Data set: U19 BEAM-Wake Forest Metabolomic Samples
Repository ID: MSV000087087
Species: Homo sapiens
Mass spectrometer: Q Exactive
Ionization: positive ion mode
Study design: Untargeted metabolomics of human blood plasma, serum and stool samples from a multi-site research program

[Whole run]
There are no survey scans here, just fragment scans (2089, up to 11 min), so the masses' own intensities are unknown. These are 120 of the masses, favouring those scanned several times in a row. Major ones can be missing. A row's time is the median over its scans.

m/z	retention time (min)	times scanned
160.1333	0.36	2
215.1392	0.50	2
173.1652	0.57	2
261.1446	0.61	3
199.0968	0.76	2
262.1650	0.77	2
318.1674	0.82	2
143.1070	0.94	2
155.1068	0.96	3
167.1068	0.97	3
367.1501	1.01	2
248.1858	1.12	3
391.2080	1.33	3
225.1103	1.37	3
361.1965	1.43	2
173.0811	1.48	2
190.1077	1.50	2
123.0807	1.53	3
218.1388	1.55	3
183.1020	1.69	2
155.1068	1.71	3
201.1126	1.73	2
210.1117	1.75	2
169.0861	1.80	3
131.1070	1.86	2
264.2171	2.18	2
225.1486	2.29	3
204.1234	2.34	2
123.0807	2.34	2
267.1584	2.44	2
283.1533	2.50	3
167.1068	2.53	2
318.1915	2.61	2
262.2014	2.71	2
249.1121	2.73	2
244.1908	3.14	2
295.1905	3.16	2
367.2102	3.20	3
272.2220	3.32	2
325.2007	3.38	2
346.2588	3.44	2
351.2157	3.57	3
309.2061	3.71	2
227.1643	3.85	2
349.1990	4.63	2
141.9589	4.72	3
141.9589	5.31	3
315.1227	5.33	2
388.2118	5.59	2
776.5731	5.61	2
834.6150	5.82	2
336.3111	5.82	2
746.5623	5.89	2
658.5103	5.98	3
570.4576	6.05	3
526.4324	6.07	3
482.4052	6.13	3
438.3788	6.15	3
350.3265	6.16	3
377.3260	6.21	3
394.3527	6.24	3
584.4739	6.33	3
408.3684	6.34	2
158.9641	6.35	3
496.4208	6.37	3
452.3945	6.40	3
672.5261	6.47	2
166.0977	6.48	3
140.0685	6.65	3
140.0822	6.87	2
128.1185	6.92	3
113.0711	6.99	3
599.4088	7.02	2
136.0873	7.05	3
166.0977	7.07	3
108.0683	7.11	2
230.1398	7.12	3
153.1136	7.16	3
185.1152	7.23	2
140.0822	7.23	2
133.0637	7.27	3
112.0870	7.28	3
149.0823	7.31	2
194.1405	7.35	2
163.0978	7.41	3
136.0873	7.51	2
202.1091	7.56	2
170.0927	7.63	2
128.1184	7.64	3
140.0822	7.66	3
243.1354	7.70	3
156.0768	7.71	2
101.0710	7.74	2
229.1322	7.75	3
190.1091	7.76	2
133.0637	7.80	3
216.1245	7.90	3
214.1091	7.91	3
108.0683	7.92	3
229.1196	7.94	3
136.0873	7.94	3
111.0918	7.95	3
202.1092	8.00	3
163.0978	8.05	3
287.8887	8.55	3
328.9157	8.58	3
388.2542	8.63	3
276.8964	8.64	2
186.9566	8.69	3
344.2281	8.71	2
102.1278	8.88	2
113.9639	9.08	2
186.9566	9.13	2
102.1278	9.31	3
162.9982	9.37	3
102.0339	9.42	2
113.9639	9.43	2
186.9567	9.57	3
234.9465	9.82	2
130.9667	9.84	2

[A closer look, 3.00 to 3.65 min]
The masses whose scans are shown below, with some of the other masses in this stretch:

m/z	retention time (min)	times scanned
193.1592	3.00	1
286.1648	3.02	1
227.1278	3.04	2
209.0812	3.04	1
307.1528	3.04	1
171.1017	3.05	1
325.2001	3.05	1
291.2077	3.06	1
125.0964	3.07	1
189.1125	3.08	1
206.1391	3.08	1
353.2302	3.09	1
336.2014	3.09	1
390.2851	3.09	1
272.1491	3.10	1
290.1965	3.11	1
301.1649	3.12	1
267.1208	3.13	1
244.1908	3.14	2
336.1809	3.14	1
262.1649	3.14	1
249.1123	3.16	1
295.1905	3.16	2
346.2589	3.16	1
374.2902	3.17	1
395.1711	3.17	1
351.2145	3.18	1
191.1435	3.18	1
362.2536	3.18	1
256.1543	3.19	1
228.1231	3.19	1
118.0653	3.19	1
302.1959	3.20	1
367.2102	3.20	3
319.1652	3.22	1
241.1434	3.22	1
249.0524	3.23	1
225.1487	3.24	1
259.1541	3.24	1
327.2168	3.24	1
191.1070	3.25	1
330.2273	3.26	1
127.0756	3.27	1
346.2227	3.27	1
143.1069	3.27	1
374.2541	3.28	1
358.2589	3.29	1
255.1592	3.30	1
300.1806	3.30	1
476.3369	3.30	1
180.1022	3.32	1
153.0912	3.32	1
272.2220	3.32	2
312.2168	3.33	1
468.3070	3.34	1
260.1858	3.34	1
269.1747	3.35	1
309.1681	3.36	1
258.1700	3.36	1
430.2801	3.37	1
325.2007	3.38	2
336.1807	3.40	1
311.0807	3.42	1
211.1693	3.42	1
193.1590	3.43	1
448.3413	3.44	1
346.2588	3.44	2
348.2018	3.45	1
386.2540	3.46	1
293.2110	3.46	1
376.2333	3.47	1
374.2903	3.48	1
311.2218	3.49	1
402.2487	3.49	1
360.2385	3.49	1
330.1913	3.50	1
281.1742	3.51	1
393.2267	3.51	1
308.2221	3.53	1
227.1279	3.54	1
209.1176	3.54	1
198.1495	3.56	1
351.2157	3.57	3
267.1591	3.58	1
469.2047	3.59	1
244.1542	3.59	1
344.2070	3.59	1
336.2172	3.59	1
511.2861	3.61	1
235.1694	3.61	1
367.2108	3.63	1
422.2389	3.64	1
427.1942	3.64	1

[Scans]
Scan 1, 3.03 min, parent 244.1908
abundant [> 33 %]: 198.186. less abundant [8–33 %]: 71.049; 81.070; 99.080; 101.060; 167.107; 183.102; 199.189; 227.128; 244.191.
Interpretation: Likely formula C13H25NO3 ([M+H]+, ion C13H26NO3+). (p = 0.96). Likely class: Carboxylic acids and derivatives.
Peak assignments: 244.191 precursor; 198.186 C12H24NO+; 167.107 C10H15O2+; 101.060 C5H9O2+; 99.080 C6H11O+; 81.070 C6H9+; 71.049 C4H7O+

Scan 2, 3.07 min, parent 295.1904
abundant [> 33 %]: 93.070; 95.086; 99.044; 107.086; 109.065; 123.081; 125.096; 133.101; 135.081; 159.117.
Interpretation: Likely formula C17H26O4 ([M+H]+, ion C17H27O4+). (p = 0.81).
Peak assignments: 159.117 C12H15+; 135.081 C9H11O+; 133.101 C10H13+; 125.096 C8H13O+; 123.081 C8H11O+; 109.065 C7H9O+; 107.086 C8H11+; 99.044 C5H7O2+; 95.086 C7H11+; 93.070 C7H9+

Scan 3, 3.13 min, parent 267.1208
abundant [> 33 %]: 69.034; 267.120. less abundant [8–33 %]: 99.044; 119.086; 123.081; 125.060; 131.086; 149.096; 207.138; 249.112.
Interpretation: Ion formula probably C12H20NaO5+. (p = 0.63).
Peak assignments: 267.120 precursor; 149.096 C10H13O+; 131.086 C10H11+; 125.060 C7H9O2+; 123.081 C8H11O+; 119.086 C9H11+; 99.044 C5H7O2+; 69.034 C4H5O+

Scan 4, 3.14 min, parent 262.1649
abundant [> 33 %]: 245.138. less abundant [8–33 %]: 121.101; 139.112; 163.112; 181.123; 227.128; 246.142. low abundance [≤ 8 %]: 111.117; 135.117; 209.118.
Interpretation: Ion formula C12H24NO5+; adduct and structure open. (p = 1.00).
Peak assignments: 245.138 C12H21O5+; 227.128 C12H19O4+; 209.118 C12H17O3+; 181.123 C11H17O2+; 163.112 C11H15O+; 139.112 C9H15O+; 135.117 C10H15+; 121.101 C9H13+; 111.117 C8H15+

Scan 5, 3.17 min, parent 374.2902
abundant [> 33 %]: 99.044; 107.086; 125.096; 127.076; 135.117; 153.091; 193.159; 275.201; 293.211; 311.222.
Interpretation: Likely formula C20H36O5 ([M+NH4]+, ion C20H40NO5+). (p = 0.75).
Peak assignments: 311.222 C18H31O4+; 293.211 C18H29O3+; 275.201 C18H27O2+; 193.159 C13H21O+; 153.091 C9H13O2+; 135.117 C10H15+; 127.076 C7H11O2+; 125.096 C8H13O+; 107.086 C8H11+; 99.044 C5H7O2+

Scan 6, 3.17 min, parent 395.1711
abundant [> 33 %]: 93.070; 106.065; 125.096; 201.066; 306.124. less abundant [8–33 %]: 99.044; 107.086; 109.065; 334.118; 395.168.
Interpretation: Fragments with one fitting formula: 125.096 C8H13O+, 109.065 C7H9O+, 107.086 C8H11+, 106.065 C7H8N+, 99.044 C5H7O2+, 93.070 C7H9+. Candidate ion formulas, none certain: C21H23N4O4+ 0.45. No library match.

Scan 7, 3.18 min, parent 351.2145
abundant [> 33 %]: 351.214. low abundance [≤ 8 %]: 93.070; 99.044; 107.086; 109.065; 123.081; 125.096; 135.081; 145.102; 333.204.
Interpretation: Likely formula C18H32O5 ([M+Na]+, ion C18H32NaO5+). This ion alone may not settle the call. (p = 0.73).
Peak assignments: 351.214 precursor; 333.204 C18H30NaO4+; 145.102 C11H13+; 135.081 C9H11O+; 125.096 C8H13O+; 123.081 C8H11O+; 109.065 C7H9O+; 107.086 C8H11+; 99.044 C5H7O2+; 93.070 C7H9+

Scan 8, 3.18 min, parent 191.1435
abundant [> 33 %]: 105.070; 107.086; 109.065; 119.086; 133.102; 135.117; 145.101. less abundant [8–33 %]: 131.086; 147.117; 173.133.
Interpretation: Ion formula C13H19O+; adduct and structure open. (p = 1.00).
Peak assignments: 173.133 C13H17+; 147.117 C11H15+; 145.101 C11H13+; 135.117 C10H15+; 133.102 C10H13+; 131.086 C10H11+; 119.086 C9H11+; 109.065 C7H9O+; 107.086 C8H11+; 105.070 C8H9+

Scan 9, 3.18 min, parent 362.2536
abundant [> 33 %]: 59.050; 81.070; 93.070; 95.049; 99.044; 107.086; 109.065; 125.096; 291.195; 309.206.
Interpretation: Likely formula C18H32O6 ([M+NH4]+, ion C18H36NO6+). (p = 0.99).
Candidates for C18H32O6 [M+NH4]+, with the chance of each: delta14-10-PhytoF, CCC(O)C=CC1OC(C(O)CCCCCCCC(=O)O)CC1O 0.06; delta14-9-PhytoF, CCC(O)C=CC(O)C1CC(O)C(CCCCCCCC(=O)O)O1 0.05; FA 18:2+4O, CCC(O)C1CC(O)C(C=CC(O)CCCCCCCC(=O)O)O1 0.04; not listed 0.85
Peak assignments: 309.206 C18H29O4+; 291.195 C18H27O3+; 125.096 C8H13O+; 109.065 C7H9O+; 107.086 C8H11+; 99.044 C5H7O2+; 95.049 C6H7O+; 93.070 C7H9+; 81.070 C6H9+; 59.050 C3H7O+

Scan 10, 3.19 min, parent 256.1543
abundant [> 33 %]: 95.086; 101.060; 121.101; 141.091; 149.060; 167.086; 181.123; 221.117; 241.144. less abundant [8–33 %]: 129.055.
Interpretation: Ion formula C13H22NO4+; adduct and structure open. (p = 0.98). Likely class: Benzene and substituted derivatives.
Peak assignments: 221.117 C13H17O3+; 181.123 C11H17O2+; 167.086 C13H11+; 141.091 C8H13O2+; 129.055 C6H9O3+; 121.101 C9H13+; 101.060 C5H9O2+; 95.086 C7H11+

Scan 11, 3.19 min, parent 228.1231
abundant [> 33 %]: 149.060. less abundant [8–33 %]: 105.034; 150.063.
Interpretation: [M+NH4]+ of C11H14O4, probably 2-(2-Hydroxyethoxy)ethyl benzoate, O=C(OCCOCCO)c1ccccc1. (p = 0.82). Likely class: Benzene and substituted derivatives.
Candidates for C11H14O4 [M+NH4]+, with the chance of each: 2-(2-Hydroxyethoxy)ethyl benzoate, O=C(OCCOCCO)c1ccccc1 0.82; not listed 0.18
Peak assignments: 149.060 C9H9O2+ (*CCOC(=O)c1ccccc1); 105.034 C7H5O+ benzoyl

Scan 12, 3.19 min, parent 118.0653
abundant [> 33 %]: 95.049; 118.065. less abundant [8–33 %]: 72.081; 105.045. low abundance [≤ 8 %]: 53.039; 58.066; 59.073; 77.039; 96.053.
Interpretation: Ion formula C8H8N+; adduct and structure open.

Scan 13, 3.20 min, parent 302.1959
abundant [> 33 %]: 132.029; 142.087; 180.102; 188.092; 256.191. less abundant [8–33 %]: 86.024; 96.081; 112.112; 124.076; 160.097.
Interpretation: Likely formula C15H27NO5 ([M+H]+, ion C15H28NO5+). (p = 0.97).
Peak assignments: 256.191 C14H26NO3+; 188.092 C8H14NO4+; 160.097 C7H14NO3+; 142.087 C7H12NO2+; 132.029 C4H6NO4+; 124.076 C7H10NO+; 112.112 C7H14N+; 96.081 C6H10N+; 86.024 C3H4NO2+

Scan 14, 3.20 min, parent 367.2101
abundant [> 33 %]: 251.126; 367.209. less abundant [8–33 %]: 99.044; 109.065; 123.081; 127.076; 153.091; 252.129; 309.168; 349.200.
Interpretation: Elutes with scan 9, and the two masses fit one molecule, C18H32O6, as [M+NH4]+ there and [M+Na]+ here. So this ion is probably C18H32NaO6+.
Peak assignments: 367.209 precursor; 349.200 C18H30NaO5+; 309.168 C15H26NaO5+; 251.126 C12H20NaO4+; 153.091 C9H13O2+; 127.076 C7H11O2+; 123.081 C8H11O+; 109.065 C7H9O+; 99.044 C5H7O2+

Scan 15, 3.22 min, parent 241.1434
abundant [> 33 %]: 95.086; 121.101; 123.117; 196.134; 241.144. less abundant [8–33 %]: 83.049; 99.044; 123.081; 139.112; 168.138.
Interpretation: Ion formula probably C13H21O4+. (p = 0.87).
Candidates for C13H20O4 [M+H]+, with the chance of each: bis(prop-2-enyl) heptanedioate, C=CCOC(=O)CCCCCC(=O)OCC=C 0.04; C#CCOC(=O)CCCCCCCCC(=O)O (in silico) 0.03; 9-acetyloxynona-2,7-dienyl acetate, CC(=O)OCC=CCCCC=CCOC(C)=O 0.03; not listed 0.90
Peak assignments: 241.144 precursor; 139.112 C9H15O+; 123.117 C9H15+; 123.081 C8H11O+; 121.101 C9H13+; 99.044 C5H7O2+; 95.086 C7H11+; 83.049 C5H7O+

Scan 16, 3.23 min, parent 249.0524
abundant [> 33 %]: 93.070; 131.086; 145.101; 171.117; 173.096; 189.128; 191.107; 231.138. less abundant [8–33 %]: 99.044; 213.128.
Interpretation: Comes out with scan 11, and together they fit one molecule, C11H14O4, as [M+NH4]+ there and [M+K]+ here. That would make the ion C11H14KO4+.
Peak assignments: 131.086 C10H11+; 99.044 C5H7O2+; 93.070 C7H9+

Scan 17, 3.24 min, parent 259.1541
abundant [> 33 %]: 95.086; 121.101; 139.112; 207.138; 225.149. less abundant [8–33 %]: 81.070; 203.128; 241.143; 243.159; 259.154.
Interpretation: Ion formula C13H23O5+; adduct and structure open. (p = 0.99).
Peak assignments: 259.154 precursor; 241.143 C13H21O4+; 203.128 C10H19O4+; 139.112 C9H15O+; 121.101 C9H13+; 95.086 C7H11+; 81.070 C6H9+

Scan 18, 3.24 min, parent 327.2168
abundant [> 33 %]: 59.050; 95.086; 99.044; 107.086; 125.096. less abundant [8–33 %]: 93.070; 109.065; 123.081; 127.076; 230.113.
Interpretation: Elutes with scan 9, and together they fit one molecule, C18H32O6, as [M+NH4]+ there and [M+H-H2O]+ here. The ion is then C18H31O5+.
Peak assignments: 127.076 C7H11O2+; 125.096 C8H13O+; 123.081 C8H11O+; 109.065 C7H9O+; 107.086 C8H11+; 99.044 C5H7O2+; 95.086 C7H11+; 93.070 C7H9+; 59.050 C3H7O+

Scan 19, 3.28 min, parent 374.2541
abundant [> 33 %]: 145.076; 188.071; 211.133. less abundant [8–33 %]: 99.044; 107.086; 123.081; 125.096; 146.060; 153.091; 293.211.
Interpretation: Ion formula C19H36NO6+; adduct and structure open. This scan alone may not settle the call. (p = 0.92).
Peak assignments: 293.211 C18H29O3+; 211.133 C12H19O3+; 188.071 C11H10NO2+; 153.091 C9H13O2+; 125.096 C8H13O+; 123.081 C8H11O+; 107.086 C8H11+; 99.044 C5H7O2+

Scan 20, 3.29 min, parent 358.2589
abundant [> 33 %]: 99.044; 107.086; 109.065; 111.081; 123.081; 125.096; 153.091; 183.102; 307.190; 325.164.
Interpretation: Ion formula probably C19H36NO5+. (p = 0.82).
Peak assignments: 183.102 C10H15O3+; 153.091 C9H13O2+; 125.096 C8H13O+; 123.081 C8H11O+; 111.081 C7H11O+; 109.065 C7H9O+; 107.086 C8H11+; 99.044 C5H7O2+

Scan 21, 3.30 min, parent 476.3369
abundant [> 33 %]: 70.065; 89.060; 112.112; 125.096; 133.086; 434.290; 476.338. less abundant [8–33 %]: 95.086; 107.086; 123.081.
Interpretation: Ion formula probably C28H46NO5+. (p = 0.83).
Peak assignments: 476.338 precursor; 434.290 C25H40NO5+; 125.096 C8H13O+; 123.081 C8H11O+; 112.112 C7H14N+; 107.086 C8H11+; 95.086 C7H11+; 70.065 C4H8N+

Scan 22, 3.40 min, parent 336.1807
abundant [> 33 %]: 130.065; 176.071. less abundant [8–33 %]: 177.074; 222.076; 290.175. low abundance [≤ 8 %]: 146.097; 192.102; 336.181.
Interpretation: Likely formula C18H25NO5 ([M+H]+, ion C18H26NO5+). (p = 0.99). Likely class: Carboxylic acids and derivatives.
Candidates for C18H25NO5 [M+H]+, with the chance of each: CCCCCC(=O)CC(NC(Cc1ccccc1)C(=O)O)C(=O)O (in silico) 0.17; not listed 0.83
Peak assignments: 336.181 precursor; 290.175 C17H24NO3+; 222.076 C11H12NO4+; 192.102 C11H14NO2+; 176.071 C10H10NO2+; 146.097 C10H12N+; 130.065 C9H8N+

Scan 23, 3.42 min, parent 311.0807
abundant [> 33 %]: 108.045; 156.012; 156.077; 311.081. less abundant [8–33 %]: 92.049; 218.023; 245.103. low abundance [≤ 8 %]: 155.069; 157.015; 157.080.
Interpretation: Level 2: Sulfadimethoxine | C12H14N4O4S | [M+H]+ | COc1cc(NS(=O)(=O)c2ccc(N)cc2)nc(OC)n1 The isomer Sulfadoxine (COc1ncnc(NS(=O)(=O)c2ccc(N)cc2)c1OC) fits about as well. Belongs to Benzenoids > Benzene and substituted derivatives.
Peak assignments: 311.081 precursor; 245.103 C12H13N4O2+; 218.023 C6H8N3O4S+; 156.077 C6H10N3O2+; 156.012 C6H6NO2S+; 108.045 C6H6NO+; 92.049 C6H6N+

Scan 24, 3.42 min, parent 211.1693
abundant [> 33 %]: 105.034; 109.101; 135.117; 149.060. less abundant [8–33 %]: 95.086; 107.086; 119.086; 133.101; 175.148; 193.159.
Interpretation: Ion formula C13H23O2+; adduct and structure open. (p = 1.00).
Peak assignments: 193.159 C13H21O+; 175.148 C13H19+; 135.117 C10H15+; 133.101 C10H13+; 109.101 C8H13+; 107.086 C8H11+; 95.086 C7H11+

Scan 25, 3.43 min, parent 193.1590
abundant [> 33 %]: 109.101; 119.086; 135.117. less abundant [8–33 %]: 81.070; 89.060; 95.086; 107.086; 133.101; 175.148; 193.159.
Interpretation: Ion formula C13H21O+; adduct and structure open. (p = 1.00).
Peak assignments: 193.159 precursor; 175.148 C13H19+; 135.117 C10H15+; 133.101 C10H13+; 119.086 C9H11+; 109.101 C8H13+; 107.086 C8H11+; 95.086 C7H11+; 81.070 C6H9+

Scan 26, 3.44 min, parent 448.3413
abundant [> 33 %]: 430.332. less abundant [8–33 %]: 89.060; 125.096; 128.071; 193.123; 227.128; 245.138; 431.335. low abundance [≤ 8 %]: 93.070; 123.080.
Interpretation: Ion formula probably C27H46NO4+. (p = 0.57).
Peak assignments: 430.332 C27H44NO3+; 227.128 C12H19O4+; 193.123 C12H17O2+; 128.071 C6H10NO2+; 125.096 C8H13O+; 123.080 C8H11O+; 93.070 C7H9+

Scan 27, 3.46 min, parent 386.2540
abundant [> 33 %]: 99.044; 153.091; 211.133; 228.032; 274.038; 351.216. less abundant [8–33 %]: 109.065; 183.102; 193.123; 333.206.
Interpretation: Likely formula C20H32O6 ([M+NH4]+, ion C20H36NO6+). (p = 0.95).
Peak assignments: 351.216 C20H31O5+; 333.206 C20H29O4+; 211.133 C12H19O3+; 193.123 C12H17O2+; 183.102 C10H15O3+; 153.091 C9H13O2+; 109.065 C7H9O+; 99.044 C5H7O2+

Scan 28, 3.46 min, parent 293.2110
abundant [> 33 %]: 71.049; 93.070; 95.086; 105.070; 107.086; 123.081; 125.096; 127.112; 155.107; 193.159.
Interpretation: Ion formula C18H29O3+; adduct and structure open. (p = 1.00).
Peak assignments: 193.159 C13H21O+; 155.107 C9H15O2+; 127.112 C8H15O+; 125.096 C8H13O+; 123.081 C8H11O+; 107.086 C8H11+; 105.070 C8H9+; 95.086 C7H11+; 93.070 C7H9+; 71.049 C4H7O+

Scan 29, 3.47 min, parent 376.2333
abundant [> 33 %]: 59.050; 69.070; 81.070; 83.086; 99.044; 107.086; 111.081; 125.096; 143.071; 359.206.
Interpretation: Ion formula C18H34NO7+; adduct and structure open. (p = 1.00).
Peak assignments: 359.206 C18H31O7+; 143.071 C7H11O3+; 125.096 C8H13O+; 111.081 C7H11O+; 107.086 C8H11+; 99.044 C5H7O2+; 83.086 C6H11+; 81.070 C6H9+; 69.070 C5H9+; 59.050 C3H7O+

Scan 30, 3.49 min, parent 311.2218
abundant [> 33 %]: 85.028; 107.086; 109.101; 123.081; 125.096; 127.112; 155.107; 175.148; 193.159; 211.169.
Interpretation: Ion formula C18H31O4+; adduct and structure open. (p = 1.00).
Peak assignments: 211.169 C13H23O2+; 193.159 C13H21O+; 175.148 C13H19+; 155.107 C9H15O2+; 127.112 C8H15O+; 125.096 C8H13O+; 123.081 C8H11O+; 109.101 C8H13+; 107.086 C8H11+; 85.028 C4H5O2+

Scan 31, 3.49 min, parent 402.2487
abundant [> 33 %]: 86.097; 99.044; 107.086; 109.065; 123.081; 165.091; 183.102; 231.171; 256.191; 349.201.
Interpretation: Ion formula C20H36NO7+; adduct and structure open. (p = 1.00).
Peak assignments: 349.201 C20H29O5+; 256.191 C14H26NO3+; 183.102 C10H15O3+; 165.091 C10H13O2+; 123.081 C8H11O+; 109.065 C7H9O+; 107.086 C8H11+; 99.044 C5H7O2+

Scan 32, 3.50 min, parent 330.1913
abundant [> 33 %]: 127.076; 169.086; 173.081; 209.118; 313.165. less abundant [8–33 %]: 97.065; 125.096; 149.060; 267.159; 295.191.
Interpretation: Likely formula C16H24O6 ([M+NH4]+, ion C16H28NO6+). (p = 0.90).
Peak assignments: 313.165 C16H25O6+; 267.159 C15H23O4+; 209.118 C12H17O3+; 173.081 C8H13O4+; 169.086 C9H13O3+; 149.060 C9H9O2+; 127.076 C7H11O2+; 125.096 C8H13O+; 97.065 C6H9O+

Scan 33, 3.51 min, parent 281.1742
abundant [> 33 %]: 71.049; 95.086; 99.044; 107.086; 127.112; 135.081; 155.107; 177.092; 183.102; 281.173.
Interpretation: Ion formula C16H25O4+; adduct and structure open. (p = 1.00).
Peak assignments: 281.173 precursor; 183.102 C10H15O3+; 177.092 C11H13O2+; 155.107 C9H15O2+; 135.081 C9H11O+; 127.112 C8H15O+; 107.086 C8H11+; 99.044 C5H7O2+; 95.086 C7H11+; 71.049 C4H7O+

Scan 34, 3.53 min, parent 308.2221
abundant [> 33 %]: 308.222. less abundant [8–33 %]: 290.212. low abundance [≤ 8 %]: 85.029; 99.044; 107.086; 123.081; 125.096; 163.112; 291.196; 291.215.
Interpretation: Ion formula C18H30NO3+; adduct and structure open. (p = 1.00).
Peak assignments: 308.222 precursor; 291.196 C18H27O3+; 290.212 C18H28NO2+; 163.112 C11H15O+; 125.096 C8H13O+; 123.081 C8H11O+; 107.086 C8H11+; 99.044 C5H7O2+; 85.029 C4H5O2+

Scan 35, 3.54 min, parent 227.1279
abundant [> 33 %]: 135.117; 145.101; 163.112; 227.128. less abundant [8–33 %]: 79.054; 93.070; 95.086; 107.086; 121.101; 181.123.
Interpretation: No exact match. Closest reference: Dodecanedioic acid, O=C(O)CCCCCCCCCCC(=O)O ([M+H]+ 231.1591), shifted by -4.0313 (-H4). So [M+H]+ of C12H18O4. Treat the relationship as a lead only.
Peak assignments: 227.128 precursor; 181.123 C11H17O2+; 163.112 C11H15O+; 145.101 C11H13+; 135.117 C10H15+; 121.101 C9H13+; 107.086 C8H11+; 95.086 C7H11+; 93.070 C7H9+; 79.054 C6H7+

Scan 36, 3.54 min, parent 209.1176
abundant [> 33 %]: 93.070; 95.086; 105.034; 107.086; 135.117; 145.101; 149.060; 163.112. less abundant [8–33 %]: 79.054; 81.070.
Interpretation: Comes out with scan 35, and the two masses fit one molecule, C12H18O4, as [M+H]+ there and [M+H-H2O]+ here. So this ion is probably C12H17O3+.
Peak assignments: 163.112 C11H15O+; 149.060 C9H9O2+; 145.101 C11H13+; 135.117 C10H15+; 107.086 C8H11+; 105.034 C7H5O+; 95.086 C7H11+; 93.070 C7H9+; 81.070 C6H9+; 79.054 C6H7+

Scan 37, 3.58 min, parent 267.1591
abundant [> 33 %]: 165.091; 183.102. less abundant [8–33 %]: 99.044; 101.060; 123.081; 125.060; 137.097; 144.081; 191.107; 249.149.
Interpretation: Ion formula C15H23O4+; adduct and structure open. (p = 1.00).
Peak assignments: 249.149 C15H21O3+; 191.107 C12H15O2+; 183.102 C10H15O3+; 165.091 C10H13O2+; 137.097 C9H13O+; 125.060 C7H9O2+; 123.081 C8H11O+; 101.060 C5H9O2+; 99.044 C5H7O2+

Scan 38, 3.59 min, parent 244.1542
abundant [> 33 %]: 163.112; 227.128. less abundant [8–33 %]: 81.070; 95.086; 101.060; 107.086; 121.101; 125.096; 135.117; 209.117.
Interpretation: Comes out with scan 35, and the two masses fit one molecule, C12H18O4, as [M+H]+ there and [M+NH4]+ here. So this ion is probably C12H22NO4+.
Peak assignments: 227.128 C12H19O4+; 209.117 C12H17O3+; 163.112 C11H15O+; 135.117 C10H15+; 125.096 C8H13O+; 121.101 C9H13+; 107.086 C8H11+; 101.060 C5H9O2+; 95.086 C7H11+; 81.070 C6H9+

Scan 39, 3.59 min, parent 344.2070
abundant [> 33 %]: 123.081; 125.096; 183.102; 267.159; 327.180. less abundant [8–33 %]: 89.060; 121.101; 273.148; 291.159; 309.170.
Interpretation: Likely formula C17H26O6 ([M+NH4]+, ion C17H30NO6+). (p = 0.92).
Peak assignments: 327.180 C17H27O6+; 309.170 C17H25O5+; 291.159 C17H23O4+; 273.148 C17H21O3+; 267.159 C15H23O4+; 183.102 C10H15O3+; 125.096 C8H13O+; 123.081 C8H11O+; 121.101 C9H13+; 89.060 C4H9O2+

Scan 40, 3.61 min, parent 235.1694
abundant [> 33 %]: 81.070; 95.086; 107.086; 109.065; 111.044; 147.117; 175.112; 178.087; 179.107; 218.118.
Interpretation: Likely formula C15H22O2 ([M+H]+, ion C15H23O2+). (p = 0.93).
Peak assignments: 179.107 C11H15O2+; 175.112 C12H15O+; 147.117 C11H15+; 111.044 C6H7O2+; 109.065 C7H9O+; 107.086 C8H11+; 95.086 C7H11+; 81.070 C6H9+

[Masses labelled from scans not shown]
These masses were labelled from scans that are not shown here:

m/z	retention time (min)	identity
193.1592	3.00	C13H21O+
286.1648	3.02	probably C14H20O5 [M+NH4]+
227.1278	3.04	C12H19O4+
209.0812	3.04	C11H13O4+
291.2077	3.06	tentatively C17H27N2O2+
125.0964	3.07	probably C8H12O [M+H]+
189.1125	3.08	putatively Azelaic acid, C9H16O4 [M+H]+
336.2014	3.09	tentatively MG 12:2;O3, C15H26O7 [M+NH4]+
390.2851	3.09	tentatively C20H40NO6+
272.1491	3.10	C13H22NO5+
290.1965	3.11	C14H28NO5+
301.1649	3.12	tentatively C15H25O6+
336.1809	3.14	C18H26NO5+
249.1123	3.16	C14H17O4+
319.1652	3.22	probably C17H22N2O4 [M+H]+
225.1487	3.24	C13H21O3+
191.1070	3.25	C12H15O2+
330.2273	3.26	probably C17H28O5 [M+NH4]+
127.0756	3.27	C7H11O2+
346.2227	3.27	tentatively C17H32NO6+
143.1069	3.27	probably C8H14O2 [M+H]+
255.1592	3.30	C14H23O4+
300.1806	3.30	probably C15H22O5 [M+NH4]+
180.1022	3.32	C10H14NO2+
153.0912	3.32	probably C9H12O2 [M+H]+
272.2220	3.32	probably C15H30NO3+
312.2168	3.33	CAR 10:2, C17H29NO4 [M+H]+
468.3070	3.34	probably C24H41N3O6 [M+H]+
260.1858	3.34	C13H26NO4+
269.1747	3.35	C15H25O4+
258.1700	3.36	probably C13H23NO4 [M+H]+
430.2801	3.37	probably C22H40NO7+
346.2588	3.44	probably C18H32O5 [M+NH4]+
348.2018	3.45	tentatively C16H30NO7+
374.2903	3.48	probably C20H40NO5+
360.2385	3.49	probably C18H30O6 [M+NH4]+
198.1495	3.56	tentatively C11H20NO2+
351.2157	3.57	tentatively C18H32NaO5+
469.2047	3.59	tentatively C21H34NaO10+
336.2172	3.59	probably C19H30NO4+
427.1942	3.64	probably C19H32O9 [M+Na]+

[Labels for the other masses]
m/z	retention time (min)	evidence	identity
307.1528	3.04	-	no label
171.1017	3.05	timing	probably [M+H-H2O]+ of the molecule that gives 189.1125 (putatively Azelaic acid)
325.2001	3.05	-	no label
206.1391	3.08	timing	probably [M+NH4]+ of the molecule that gives 189.1125 (putatively Azelaic acid)
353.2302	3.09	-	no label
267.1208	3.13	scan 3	tentatively C12H20NaO5+
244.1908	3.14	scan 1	probably C13H25NO3 [M+H]+
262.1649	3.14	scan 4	C12H24NO5+
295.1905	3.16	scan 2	probably C17H26O4 [M+H]+
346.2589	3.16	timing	probably [M+NH4]+ of the molecule that gives 351.2145 (C18H32O5)
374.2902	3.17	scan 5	probably C20H36O5 [M+NH4]+
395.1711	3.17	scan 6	no label
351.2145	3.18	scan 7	probably C18H32O5 [M+Na]+
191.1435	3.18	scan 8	C13H19O+
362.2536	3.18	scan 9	probably C18H32O6 [M+NH4]+
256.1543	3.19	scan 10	C13H22NO4+
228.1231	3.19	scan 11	likely 2-(2-Hydroxyethoxy)ethyl benzoate, C11H14O4 [M+NH4]+, usually a lab contaminant
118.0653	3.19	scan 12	probably C8H8N+
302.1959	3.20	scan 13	probably C15H27NO5 [M+H]+
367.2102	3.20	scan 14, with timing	probably [M+Na]+ of the molecule that gives 362.2536 (C18H32O6)
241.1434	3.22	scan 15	tentatively C13H21O4+
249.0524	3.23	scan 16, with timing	probably [M+K]+ of the molecule that gives 228.1231 (likely 2-(2-Hydroxyethoxy)ethyl benzoate), usually a lab contaminant
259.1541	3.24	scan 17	C13H23O5+
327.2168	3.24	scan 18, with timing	probably [M+H-H2O]+ of the molecule that gives 362.2536 (C18H32O6)
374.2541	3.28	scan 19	probably C19H36NO6+
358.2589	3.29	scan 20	tentatively C19H36NO5+
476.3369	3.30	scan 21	tentatively C28H46NO5+
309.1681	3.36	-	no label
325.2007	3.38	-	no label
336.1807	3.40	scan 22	probably C18H25NO5 [M+H]+
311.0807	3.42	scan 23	putatively Sulfadimethoxine or an isomer, C12H14N4O4S [M+H]+, often an added standard
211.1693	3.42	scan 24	C13H23O2+
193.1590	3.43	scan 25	C13H21O+
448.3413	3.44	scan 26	tentatively C27H46NO4+
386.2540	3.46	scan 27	probably C20H32O6 [M+NH4]+
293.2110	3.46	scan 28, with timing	probably [M+H-2H2O]+ of the molecule that gives 346.2588 (C18H32O5)
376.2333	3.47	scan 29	C18H34NO7+
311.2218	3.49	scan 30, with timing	probably [M+H-H2O]+ of the molecule that gives 346.2588 (C18H32O5)
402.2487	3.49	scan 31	C20H36NO7+
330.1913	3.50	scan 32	probably C16H24O6 [M+NH4]+
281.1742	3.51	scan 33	C16H25O4+
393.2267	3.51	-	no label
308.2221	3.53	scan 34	C18H30NO3+
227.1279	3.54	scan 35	probably C12H18O4 [M+H]+
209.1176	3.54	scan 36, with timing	probably [M+H-H2O]+ of the molecule that gives 227.1279 (C12H18O4)
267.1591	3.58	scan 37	C15H23O4+
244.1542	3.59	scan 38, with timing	probably [M+NH4]+ of the molecule that gives 227.1279 (C12H18O4)
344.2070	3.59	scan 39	probably C17H26O6 [M+NH4]+
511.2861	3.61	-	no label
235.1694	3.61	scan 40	probably C15H22O2 [M+H]+
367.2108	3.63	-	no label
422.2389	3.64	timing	probably [M+NH4]+ of the molecule that gives 427.1942 (C19H32O9)

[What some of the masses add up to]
- At 3.08 min, 3 masses probably come from one molecule, putatively Azelaic acid (C9H16O4): 189.1125 [M+H]+, 206.1391 [M+NH4]+ and 171.1017 [M+H-H2O]+.
- At 3.18 min, 2 masses probably come from one molecule, C18H32O5: 351.2145 [M+Na]+ and 346.2589 [M+NH4]+.
- At 3.18 min, 3 masses probably come from one molecule, C18H32O6: 362.2536 [M+NH4]+, 367.2102 [M+Na]+ and 327.2168 [M+H-H2O]+.
- At 3.19 min, 2 masses probably come from one molecule, likely 2-(2-Hydroxyethoxy)ethyl benzoate (C11H14O4), usually a lab contaminant: 228.1231 [M+NH4]+ and 249.0524 [M+K]+.
- At 3.44 min, 3 masses probably come from one molecule, C18H32O5: 346.2588 [M+NH4]+, 311.2218 [M+H-H2O]+ and 293.2110 [M+H-2H2O]+.
- At 3.54 min, 3 masses probably come from one molecule, C12H18O4: 227.1279 [M+H]+, 244.1542 [M+NH4]+ and 209.1176 [M+H-H2O]+.
- At 3.64 min, 2 masses probably come from one molecule, C19H32O9: 427.1942 [M+Na]+ and 422.2389 [M+NH4]+.